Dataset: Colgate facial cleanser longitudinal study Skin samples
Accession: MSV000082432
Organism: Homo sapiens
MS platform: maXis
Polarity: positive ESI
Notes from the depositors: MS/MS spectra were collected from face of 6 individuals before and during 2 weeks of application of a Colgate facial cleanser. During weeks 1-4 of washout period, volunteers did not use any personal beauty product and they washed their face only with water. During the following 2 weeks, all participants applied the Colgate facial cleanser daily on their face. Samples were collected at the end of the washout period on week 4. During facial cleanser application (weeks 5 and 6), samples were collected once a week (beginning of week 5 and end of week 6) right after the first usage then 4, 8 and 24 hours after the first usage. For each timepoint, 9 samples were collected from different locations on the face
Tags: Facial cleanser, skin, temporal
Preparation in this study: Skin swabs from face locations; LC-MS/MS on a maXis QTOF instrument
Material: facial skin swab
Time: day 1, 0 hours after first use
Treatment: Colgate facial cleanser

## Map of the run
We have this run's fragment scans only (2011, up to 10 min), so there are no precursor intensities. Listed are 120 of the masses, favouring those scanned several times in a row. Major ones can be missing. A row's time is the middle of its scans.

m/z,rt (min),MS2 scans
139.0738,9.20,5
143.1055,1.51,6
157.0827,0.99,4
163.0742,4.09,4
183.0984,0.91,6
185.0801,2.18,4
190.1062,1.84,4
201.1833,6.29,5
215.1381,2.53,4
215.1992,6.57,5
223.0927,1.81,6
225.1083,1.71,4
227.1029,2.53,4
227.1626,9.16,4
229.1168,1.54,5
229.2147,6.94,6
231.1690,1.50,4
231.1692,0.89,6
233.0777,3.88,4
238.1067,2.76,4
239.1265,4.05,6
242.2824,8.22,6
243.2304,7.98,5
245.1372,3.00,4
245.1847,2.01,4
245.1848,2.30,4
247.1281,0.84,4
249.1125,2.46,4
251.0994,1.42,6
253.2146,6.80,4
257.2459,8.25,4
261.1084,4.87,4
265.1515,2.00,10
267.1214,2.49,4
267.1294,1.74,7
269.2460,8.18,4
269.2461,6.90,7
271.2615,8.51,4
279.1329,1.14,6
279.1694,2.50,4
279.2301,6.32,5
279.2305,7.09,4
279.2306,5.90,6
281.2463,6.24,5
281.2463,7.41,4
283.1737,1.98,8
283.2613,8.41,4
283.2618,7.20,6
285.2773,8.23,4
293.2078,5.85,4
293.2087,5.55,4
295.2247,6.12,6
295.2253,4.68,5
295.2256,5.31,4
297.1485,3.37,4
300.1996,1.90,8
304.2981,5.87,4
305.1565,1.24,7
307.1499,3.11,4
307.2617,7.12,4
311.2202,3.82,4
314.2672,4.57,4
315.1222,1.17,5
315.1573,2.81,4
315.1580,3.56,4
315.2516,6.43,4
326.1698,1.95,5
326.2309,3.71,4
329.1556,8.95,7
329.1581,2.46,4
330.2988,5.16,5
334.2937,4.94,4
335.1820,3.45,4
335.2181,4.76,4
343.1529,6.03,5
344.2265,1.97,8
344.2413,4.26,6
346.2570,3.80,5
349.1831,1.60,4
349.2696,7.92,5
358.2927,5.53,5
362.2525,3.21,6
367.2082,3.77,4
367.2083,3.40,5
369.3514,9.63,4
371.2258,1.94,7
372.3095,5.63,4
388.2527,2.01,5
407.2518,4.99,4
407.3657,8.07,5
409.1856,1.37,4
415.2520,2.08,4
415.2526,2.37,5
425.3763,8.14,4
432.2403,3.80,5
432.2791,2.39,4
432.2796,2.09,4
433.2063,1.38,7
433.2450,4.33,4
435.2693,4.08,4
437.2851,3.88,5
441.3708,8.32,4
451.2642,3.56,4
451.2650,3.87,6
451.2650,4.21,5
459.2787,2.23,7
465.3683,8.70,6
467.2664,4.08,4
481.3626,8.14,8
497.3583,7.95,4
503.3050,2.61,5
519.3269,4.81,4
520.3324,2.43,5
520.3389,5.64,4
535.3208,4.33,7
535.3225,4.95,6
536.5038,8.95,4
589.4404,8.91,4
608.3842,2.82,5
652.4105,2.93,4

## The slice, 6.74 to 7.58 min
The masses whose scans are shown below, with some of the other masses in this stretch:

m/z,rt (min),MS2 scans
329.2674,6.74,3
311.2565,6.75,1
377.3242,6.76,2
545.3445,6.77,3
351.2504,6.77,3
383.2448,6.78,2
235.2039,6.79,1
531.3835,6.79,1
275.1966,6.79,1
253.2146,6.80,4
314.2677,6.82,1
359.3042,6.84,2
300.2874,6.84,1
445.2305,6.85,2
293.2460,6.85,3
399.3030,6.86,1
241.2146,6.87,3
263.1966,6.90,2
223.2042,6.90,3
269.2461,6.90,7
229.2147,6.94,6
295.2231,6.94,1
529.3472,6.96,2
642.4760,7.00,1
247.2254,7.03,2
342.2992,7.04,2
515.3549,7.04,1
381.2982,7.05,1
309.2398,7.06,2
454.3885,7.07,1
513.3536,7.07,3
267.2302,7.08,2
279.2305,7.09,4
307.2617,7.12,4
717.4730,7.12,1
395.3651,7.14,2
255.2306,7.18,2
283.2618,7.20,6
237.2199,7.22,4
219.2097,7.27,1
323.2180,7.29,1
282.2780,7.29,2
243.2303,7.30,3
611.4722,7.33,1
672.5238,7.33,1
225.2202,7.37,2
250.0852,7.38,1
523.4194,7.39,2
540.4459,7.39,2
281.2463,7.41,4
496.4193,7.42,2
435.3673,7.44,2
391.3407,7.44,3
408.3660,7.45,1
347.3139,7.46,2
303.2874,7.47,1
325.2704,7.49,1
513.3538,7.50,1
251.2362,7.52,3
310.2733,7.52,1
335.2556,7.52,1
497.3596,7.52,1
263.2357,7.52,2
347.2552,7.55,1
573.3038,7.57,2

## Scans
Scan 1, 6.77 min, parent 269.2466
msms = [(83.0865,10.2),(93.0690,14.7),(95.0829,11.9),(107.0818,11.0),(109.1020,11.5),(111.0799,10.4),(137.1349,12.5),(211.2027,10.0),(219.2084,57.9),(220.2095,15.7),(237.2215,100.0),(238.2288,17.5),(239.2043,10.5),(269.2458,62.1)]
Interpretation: Likely formula C17H32O2 ([M+H]+, ion C17H33O2+). (p = 0.96).
Fragment ions:
- 269.2458 precursor
- 237.2215 C16H29O+ (CH4O lost)
- 219.2084 C16H27+
- 111.0799 C7H11O+ (C10H22O lost)
- 93.0690 C7H9+

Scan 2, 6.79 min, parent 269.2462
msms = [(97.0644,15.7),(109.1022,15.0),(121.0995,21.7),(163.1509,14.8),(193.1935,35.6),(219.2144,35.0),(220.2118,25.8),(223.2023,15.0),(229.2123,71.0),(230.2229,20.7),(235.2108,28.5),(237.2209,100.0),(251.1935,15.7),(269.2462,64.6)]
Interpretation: Tentatively the lipid FA 16:1 methyl ester (C17H32O2, [M+H]+).

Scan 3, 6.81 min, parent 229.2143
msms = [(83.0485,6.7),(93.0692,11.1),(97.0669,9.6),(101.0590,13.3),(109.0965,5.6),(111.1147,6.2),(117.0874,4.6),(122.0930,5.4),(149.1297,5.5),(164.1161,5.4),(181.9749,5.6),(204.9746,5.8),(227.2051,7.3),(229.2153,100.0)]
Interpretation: Composition C14H29O2+; not identified further. This scan alone may not settle the call.

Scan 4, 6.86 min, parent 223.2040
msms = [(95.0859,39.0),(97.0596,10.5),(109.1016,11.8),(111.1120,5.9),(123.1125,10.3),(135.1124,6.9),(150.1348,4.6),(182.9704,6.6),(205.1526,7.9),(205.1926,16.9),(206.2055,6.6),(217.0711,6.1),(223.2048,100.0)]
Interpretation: Likely formula C15H26O ([M+H]+, ion C15H27O+). (p = 0.86).
Candidates for C15H26O [M+H]+, with the chance of each:
- 0.21 Caryolan-1-ol, CC12CCCC(O)(C1)C1CC(C)(C)C1CC2
- 0.03 beta-Bisabolol, CC(C)=CCCC(C)C1(O)CC=C(C)CC1
- 0.76 not listed
Fragment ions:
- 223.2048 precursor
- 205.1926 C15H25+ (H2O lost)
- 109.1016 C8H13+ (C7H14O lost)
- 95.0859 C7H11+ (C8H16O lost)

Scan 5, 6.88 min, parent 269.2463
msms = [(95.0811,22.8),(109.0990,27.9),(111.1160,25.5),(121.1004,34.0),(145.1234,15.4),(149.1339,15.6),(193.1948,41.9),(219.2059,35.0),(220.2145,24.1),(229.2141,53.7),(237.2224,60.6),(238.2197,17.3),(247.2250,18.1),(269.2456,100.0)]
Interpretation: Composition C17H33O2+; not identified further.

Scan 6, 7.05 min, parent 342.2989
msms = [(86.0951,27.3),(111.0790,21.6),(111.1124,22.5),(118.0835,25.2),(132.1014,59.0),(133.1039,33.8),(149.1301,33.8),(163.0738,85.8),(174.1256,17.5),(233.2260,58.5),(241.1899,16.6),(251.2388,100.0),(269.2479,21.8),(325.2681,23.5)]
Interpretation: Ion formula probably C20H40NO3+.

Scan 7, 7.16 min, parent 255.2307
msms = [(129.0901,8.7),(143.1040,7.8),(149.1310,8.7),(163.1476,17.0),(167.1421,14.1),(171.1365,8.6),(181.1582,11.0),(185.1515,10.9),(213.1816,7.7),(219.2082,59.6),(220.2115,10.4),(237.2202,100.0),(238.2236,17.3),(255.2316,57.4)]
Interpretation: Composition C16H31O2+; not identified further. (p = 1.00).
Fragment ions:
- 255.2316 precursor
- 237.2202 C16H29O+ (H2O lost)
- 219.2082 C16H27+ (2 H2O lost)
- 185.1515 C11H21O2+ (C5H10 lost)
- 181.1582 C12H21O+ (C4H10O lost)
- 171.1365 C10H19O2+ (C6H12 lost)
- 167.1421 C11H19O+ (C5H12O lost)
- 129.0901 C7H13O2+ (C9H18 lost)

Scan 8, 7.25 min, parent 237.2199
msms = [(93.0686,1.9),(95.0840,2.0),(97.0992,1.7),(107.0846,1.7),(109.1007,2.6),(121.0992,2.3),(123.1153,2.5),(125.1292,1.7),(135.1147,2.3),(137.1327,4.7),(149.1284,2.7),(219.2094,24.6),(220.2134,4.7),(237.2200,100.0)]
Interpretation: Composition C16H29O+; not identified further. (p = 0.98).
Fragment ions:
- 237.2200 precursor
- 219.2094 C16H27+ (H2O lost)
- 137.1327 C10H17+ (C6H12O lost)
- 123.1153 C9H15+ (C7H14O lost)
- 109.1007 C8H13+ (C8H16O lost)
- 107.0846 C8H11+ (C8H18O lost)
- 95.0840 C7H11+ (C9H18O lost)
- 93.0686 C7H9+ (C9H20O lost)

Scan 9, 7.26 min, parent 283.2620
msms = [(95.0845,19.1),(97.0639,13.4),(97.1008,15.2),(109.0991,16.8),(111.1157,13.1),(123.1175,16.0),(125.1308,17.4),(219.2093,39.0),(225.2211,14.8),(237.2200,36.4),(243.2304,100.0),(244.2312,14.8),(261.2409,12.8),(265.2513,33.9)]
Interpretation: Composition C18H35O2+; not identified further. (p = 1.00).
Fragment ions:
- 265.2513 C18H33O+ (H2O lost)
- 243.2304 C15H31O2+ (C3H4 lost)
- 237.2200 C16H29O+ (C2H6O lost)
- 225.2211 C15H29O+ (C3H6O lost)
- 219.2093 C16H27+
- 125.1308 C9H17+ (C9H18O2 lost)
- 123.1175 C9H15+ (C9H20O2 lost)
- 111.1157 C8H15+ (C10H20O2 lost)
- 97.1008 C7H13+ (C11H22O2 lost)
- 97.0639 C6H9O+ (C12H26O lost)
- 95.0845 C7H11+ (C11H24O2 lost)

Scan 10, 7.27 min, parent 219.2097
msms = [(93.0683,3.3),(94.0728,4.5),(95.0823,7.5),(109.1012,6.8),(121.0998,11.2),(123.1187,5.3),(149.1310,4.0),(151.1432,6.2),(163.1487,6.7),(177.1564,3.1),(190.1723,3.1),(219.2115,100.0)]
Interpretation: Composition C16H27+; not identified further.

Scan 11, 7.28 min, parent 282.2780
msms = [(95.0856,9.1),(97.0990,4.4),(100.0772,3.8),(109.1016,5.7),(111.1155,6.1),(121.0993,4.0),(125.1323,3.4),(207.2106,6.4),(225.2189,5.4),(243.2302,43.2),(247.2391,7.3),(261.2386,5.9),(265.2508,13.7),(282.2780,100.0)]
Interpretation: Composition C18H36NO+; not identified further. (p = 1.00).
Fragment ions:
- 282.2780 precursor
- 265.2508 C18H33O+ (NH3 lost)
- 247.2391 C18H31+ (H2O + NH3 lost)
- 225.2189 C15H29O+ (C3H7N lost)
- 207.2106 C15H27+ (C3H9NO lost)
- 125.1323 C9H17+ (C9H19NO lost)
- 121.0993 C9H13+
- 111.1155 C8H15+ (C10H21NO lost)
- 109.1016 C8H13+ (C10H23NO lost)
- 95.0856 C7H11+ (C11H25NO lost)

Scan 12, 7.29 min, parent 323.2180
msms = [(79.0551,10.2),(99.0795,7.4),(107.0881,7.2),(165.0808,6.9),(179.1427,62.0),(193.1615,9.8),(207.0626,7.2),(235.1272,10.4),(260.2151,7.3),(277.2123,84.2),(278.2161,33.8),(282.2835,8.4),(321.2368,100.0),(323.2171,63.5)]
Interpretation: Neutral losses: CH2O2 to 277.2123. By mass alone: 79.0551 C6H7+.

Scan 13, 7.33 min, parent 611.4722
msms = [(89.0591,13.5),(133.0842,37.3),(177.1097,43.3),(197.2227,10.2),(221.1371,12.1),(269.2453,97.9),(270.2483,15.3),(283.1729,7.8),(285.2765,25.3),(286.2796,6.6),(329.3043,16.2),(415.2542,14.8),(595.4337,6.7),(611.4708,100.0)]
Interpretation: Likely formula C32H66O10 ([M+H]+, ion C32H67O10+). (p = 0.82).
Candidates for C32H66O10 [M+H]+, with the chance of each:
- 0.38 CCCCCCCCCCCCCCOCCOCCOCCOCCOCCOCCOCCOCCOCCO
- 0.08 CC(C)(C)OCCCCCCCCCCCCOCCOCCOCCOCCOCCOCCOCCOCCO
- 0.05 CCCCCCCCCCCCOCCCCOCCOCCOCCOCCOCCOCCOCCOCCO
- 0.04 CCCCCCCCCCCCOCC(CC)OCCOCCOCCOCCOCCOCCOCCOCCO
- 0.04 CCCCCCCCCCCCOCCC(C)OCCOCCOCCOCCOCCOCCOCCOCCO
- 0.41 not listed
Fragment ions:
- 611.4708 precursor
- 595.4337 C31H63O10+ (CH4 lost)
- 415.2542 C18H39O10+ (C14H28 lost)
- 329.3043 C20H41O3+
- 285.2765 C18H37O2+
- 283.1729 C12H27O7+
- 269.2453 C17H33O2+
- 221.1371 C10H21O5+
- 133.0842 C6H13O3+
- 89.0591 C4H9O2+

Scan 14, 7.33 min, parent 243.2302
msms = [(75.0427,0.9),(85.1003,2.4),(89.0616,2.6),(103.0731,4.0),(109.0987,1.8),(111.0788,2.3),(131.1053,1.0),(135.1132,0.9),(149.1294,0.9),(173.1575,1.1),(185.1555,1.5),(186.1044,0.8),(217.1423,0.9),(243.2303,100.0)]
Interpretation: Likely formula C15H30O2 ([M+H]+, ion C15H31O2+).

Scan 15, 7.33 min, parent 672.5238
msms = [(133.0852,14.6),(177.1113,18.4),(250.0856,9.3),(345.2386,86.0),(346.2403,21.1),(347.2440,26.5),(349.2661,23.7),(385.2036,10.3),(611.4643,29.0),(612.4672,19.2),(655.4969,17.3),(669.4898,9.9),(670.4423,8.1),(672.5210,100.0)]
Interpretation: Ion formula probably C34H74NO11+. This scan alone may not settle the call. (p = 0.72).
Fragment ions:
- 672.5210 precursor
- 655.4969 C34H71O11+ (NH3 lost)
- 612.4672 C31H66NO10+ (C3H8O lost)
- 345.2386 C22H33O3+
- 177.1113 C8H17O4+
- 133.0852 C6H13O3+

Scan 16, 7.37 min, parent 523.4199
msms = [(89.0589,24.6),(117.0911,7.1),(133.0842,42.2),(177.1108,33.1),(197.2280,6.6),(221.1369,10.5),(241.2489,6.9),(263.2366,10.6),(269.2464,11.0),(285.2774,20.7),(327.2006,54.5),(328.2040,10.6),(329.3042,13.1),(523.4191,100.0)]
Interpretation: Likely formula C28H58O8 ([M+H]+, ion C28H59O8+). (p = 0.93).
Candidates for C28H58O8 [M+H]+, with the chance of each:
- 0.45 CCCCCCCCCCCCCCOCCOCCOCCOCCOCCOCCOCCO
- 0.55 not listed
Fragment ions:
- 523.4191 precursor
- 329.3042 C20H41O3+ (C8H18O5 lost)
- 327.2006 C14H31O8+ (C14H28 lost)
- 285.2774 C18H37O2+
- 269.2464 C17H33O2+
- 263.2366 C18H31O+
- 117.0911 C6H13O2+

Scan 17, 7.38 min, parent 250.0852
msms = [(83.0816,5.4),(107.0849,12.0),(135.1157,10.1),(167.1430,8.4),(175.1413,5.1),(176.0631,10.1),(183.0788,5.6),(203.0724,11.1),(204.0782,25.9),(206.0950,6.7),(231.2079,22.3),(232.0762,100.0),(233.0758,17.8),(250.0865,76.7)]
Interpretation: Ion formula probably C16H12NO2+. This scan alone may not settle the call. (p = 0.85).
Fragment ions:
- 250.0865 precursor
- 232.0762 C16H10NO+ (H2O lost)
- 206.0950 C15H12N+ (CO2 lost)
- 204.0782 C15H10N+ (CH2O2 lost)
- 183.0788 C13H11O+ (C3HNO lost)

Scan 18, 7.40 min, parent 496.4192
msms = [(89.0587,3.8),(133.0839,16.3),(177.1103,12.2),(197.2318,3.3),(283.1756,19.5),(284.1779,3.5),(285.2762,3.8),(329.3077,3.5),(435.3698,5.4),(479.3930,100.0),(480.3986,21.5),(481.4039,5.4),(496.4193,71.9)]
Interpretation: [M+NH4]+ of C26H54O7; a weak lead is 3,6,9,12,15,18-Hexaoxadotriacontan-1-ol, CCCCCCCCCCCCCCOCCOCCOCCOCCOCCOCCO or something close to it. (p = 0.67).
Fragment ions:
- 496.4193 precursor
- 479.3930 C26H55O7+ (NH3 lost)
- 283.1756 C12H27O7+

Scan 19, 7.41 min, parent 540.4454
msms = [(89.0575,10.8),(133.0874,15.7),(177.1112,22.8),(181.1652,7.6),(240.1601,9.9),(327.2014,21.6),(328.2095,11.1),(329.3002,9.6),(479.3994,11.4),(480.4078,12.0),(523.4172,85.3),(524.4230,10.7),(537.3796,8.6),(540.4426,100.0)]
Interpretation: Appears at about the same time as scan 16, and together they fit one molecule, C28H58O8, as [M+H]+ there and [M+NH4]+ here. That would make the ion C28H62NO8+.
Fragment ions:
- 540.4426 precursor
- 523.4172 C28H59O8+ (NH3 lost)
- 327.2014 C14H31O8+
- 240.1601 C13H22NO3+

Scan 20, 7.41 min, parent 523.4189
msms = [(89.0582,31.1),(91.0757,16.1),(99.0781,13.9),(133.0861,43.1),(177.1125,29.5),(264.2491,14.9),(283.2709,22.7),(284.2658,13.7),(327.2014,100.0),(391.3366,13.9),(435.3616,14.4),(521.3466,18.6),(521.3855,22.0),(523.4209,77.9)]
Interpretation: Likely formula C28H58O8 ([M+H]+, ion C28H59O8+).

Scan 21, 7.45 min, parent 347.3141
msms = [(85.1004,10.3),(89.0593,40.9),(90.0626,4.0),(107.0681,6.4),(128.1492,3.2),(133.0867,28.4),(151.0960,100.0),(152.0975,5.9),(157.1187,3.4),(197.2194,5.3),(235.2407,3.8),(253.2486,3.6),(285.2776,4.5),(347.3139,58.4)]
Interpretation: [M+H]+ of C20H42O4; a weak lead is 2-[2-(2-tetradecoxyethoxy)ethoxy]ethanol, CCCCCCCCCCCCCCOCCOCCOCCO or something close to it. (p = 0.52).
Candidates for C20H42O4 [M+H]+, with the chance of each:
- 0.41 2-[2-(2-tetradecoxyethoxy)ethoxy]ethanol, CCCCCCCCCCCCCCOCCOCCOCCO
- 0.59 not listed
Fragment ions:
- 347.3139 precursor
- 285.2776 C18H37O2+ (C2H6O2 lost)
- 151.0960 C6H15O4+ (C14H28 lost)
- 85.1004 C6H13+

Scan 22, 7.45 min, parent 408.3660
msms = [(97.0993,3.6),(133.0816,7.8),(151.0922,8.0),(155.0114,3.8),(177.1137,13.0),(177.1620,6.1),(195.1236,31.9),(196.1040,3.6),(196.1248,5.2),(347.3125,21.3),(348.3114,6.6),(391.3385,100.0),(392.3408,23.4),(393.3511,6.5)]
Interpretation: Ion formula probably C22H50NO5+. Another ion of the same compound would help confirm this. (p = 0.76).
Fragment ions:
- 391.3385 C22H47O5+ (NH3 lost)
- 348.3114 C19H42NO4+ (C3H8O lost)
- 347.3125 C20H43O4+ (C2H7NO lost)
- 177.1620 C13H21+

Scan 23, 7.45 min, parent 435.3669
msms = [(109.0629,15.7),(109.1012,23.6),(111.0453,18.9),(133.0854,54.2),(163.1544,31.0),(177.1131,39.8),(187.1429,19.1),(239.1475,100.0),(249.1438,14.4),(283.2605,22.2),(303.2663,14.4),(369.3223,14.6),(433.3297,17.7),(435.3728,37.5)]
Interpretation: Ion formula probably C24H51O6+.

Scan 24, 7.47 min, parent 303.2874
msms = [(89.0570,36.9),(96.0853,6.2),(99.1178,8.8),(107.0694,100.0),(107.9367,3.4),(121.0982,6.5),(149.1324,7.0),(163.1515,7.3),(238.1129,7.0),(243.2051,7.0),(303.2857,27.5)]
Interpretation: Likely formula C18H38O3 ([M+H]+, ion C18H39O3+). This scan alone may not settle the call. (p = 0.87).
Candidates for C18H38O3 [M+H]+, with the chance of each:
- 0.41 2-(2-tetradecoxyethoxy)ethanol, CCCCCCCCCCCCCCOCCOCCO
- 0.59 not listed
Fragment ions:
- 303.2857 precursor
- 149.1324 C11H17+
- 107.0694 C4H11O3+ (C14H28 lost)

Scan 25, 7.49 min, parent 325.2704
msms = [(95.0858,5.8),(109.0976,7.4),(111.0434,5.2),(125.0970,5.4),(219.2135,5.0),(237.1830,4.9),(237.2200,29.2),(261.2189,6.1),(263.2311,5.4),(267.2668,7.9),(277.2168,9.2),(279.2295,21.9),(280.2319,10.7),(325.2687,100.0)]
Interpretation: Elutes with scan 24, and the two masses fit one molecule, C18H38O3, as [M+H]+ there and [M+Na]+ here. Without that clue: Neutral losses: C2H6O to 279.2295. By mass alone: 95.0858 C7H11+.

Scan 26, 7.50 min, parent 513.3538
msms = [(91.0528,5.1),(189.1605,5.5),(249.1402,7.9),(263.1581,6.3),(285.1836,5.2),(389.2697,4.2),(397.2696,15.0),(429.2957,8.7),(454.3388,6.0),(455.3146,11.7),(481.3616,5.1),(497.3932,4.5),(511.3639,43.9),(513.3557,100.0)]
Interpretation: Ion formula probably C30H50NaO5+.

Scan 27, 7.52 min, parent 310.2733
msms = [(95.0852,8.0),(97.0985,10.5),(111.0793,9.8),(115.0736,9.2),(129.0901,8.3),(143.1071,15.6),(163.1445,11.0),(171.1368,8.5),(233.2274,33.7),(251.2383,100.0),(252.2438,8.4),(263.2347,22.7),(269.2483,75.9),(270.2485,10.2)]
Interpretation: Composition C19H36NO2+; not identified further. This scan alone may not settle the call.

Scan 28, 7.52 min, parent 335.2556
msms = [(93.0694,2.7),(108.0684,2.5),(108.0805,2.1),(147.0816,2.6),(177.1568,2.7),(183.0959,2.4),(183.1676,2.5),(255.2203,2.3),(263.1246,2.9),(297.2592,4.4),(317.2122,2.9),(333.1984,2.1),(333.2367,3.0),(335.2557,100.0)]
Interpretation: Ion formula probably C21H35O3+. This scan alone may not settle the call.

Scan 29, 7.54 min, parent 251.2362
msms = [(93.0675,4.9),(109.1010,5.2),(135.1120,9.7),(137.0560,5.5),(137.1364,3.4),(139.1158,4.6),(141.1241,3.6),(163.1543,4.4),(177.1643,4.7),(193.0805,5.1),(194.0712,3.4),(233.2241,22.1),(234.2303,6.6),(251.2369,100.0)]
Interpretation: Likely formula C17H30O ([M+H]+, ion C17H31O+).

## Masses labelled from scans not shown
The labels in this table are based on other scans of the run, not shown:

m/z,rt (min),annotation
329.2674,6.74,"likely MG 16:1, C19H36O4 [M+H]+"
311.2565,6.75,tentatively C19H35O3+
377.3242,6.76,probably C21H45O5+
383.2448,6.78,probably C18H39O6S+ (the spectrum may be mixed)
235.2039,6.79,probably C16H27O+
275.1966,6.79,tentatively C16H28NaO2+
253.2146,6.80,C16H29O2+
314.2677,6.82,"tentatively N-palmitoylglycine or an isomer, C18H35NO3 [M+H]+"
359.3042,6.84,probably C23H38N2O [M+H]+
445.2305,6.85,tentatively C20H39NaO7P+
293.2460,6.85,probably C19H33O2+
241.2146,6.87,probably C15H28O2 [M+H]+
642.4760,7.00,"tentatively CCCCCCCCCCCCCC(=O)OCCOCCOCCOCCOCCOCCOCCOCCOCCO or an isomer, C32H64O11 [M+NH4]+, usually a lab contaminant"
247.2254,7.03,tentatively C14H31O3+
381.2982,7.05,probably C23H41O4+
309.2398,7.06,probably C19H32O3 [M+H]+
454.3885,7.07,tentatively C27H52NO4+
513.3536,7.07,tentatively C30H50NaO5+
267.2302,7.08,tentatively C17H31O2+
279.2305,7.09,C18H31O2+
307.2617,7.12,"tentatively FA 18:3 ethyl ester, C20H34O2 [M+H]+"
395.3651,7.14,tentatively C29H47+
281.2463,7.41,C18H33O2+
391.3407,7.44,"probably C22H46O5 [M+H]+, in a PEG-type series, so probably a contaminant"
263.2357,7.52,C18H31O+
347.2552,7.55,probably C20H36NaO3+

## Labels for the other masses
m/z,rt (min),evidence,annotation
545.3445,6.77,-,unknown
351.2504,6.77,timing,probably [M+Na]+ of the molecule that gives 329.2674 (likely MG 16:1)
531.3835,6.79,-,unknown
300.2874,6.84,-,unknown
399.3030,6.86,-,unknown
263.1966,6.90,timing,probably [M+Na]+ of the molecule that gives 241.2146 (C15H28O2)
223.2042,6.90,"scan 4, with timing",probably [M+H-H2O]+ of the molecule that gives 241.2146 (C15H28O2)
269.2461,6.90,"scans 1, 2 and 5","tentatively FA 16:1 methyl ester, C17H32O2 [M+H]+"
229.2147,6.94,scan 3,probably C14H29O2+
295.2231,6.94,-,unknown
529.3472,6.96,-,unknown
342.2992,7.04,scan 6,tentatively C20H40NO3+
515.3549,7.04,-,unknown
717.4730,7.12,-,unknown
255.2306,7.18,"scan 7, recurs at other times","C16H31O2+ (perhaps background, or a peak's tail)"
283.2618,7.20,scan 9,C18H35O2+
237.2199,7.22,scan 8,C16H29O+
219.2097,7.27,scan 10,probably C16H27+
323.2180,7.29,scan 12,unknown
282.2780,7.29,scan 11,C18H36NO+
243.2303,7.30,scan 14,probably C15H30O2 [M+H]+
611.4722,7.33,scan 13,probably C32H66O10 [M+H]+
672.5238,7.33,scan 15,tentatively C34H74NO11+
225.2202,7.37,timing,probably [M+H-H2O]+ of the molecule that gives 243.2303 (C15H30O2)
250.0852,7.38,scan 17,tentatively C16H12NO2+
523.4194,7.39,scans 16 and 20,"probably C28H58O8 [M+H]+, in a PEG-type series, so probably a contaminant"
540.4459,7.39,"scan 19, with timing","probably [M+NH4]+ of the molecule that gives 523.4194 (C28H58O8), in a PEG-type series, so probably a contaminant"
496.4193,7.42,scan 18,"tentatively 3,6,9,12,15,18-Hexaoxadotriacontan-1-ol or an isomer, C26H54O7 [M+NH4]+, usually a lab contaminant"
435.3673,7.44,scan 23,"tentatively C24H51O6+, in a PEG-type series, so probably a contaminant"
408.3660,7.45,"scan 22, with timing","probably [M+NH4]+ of the molecule that gives 391.3407 (C22H46O5), in a PEG-type series, so probably a contaminant"
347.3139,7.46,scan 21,"tentatively 2-[2-(2-tetradecoxyethoxy)ethoxy]ethanol or an isomer, C20H42O4 [M+H]+, usually a lab contaminant"
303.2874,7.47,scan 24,"probably C18H38O3 [M+H]+, in a PEG-type series, so probably a contaminant"
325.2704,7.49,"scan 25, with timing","probably [M+Na]+ of the molecule that gives 303.2874 (C18H38O3), in a PEG-type series, so probably a contaminant"
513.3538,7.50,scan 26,tentatively C30H50NaO5+
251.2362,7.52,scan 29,probably C17H30O [M+H]+
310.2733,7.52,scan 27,probably C19H36NO2+
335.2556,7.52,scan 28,tentatively C21H35O3+
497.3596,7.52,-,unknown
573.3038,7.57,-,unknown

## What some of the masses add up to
- At 6.74 min, 2 masses probably come from one molecule, likely MG 16:1 (C19H36O4): 329.2674 [M+H]+ and 351.2504 [M+Na]+.
- At 6.87 min, 3 masses probably come from one molecule, C15H28O2: 241.2146 [M+H]+, 263.1966 [M+Na]+ and 223.2042 [M+H-H2O]+.
- At 7.30 min, 2 masses probably come from one molecule, C15H30O2: 243.2303 [M+H]+ and 225.2202 [M+H-H2O]+.
- At 7.39 min, 2 masses probably come from one molecule, C28H58O8, in a PEG-type series, so probably a contaminant: 523.4194 [M+H]+ and 540.4459 [M+NH4]+.
- At 7.44 min, 2 masses probably come from one molecule, C22H46O5, in a PEG-type series, so probably a contaminant: 391.3407 [M+H]+ and 408.3660 [M+NH4]+.
- At 7.47 min, 2 masses probably come from one molecule, C18H38O3, in a PEG-type series, so probably a contaminant: 303.2874 [M+H]+ and 325.2704 [M+Na]+.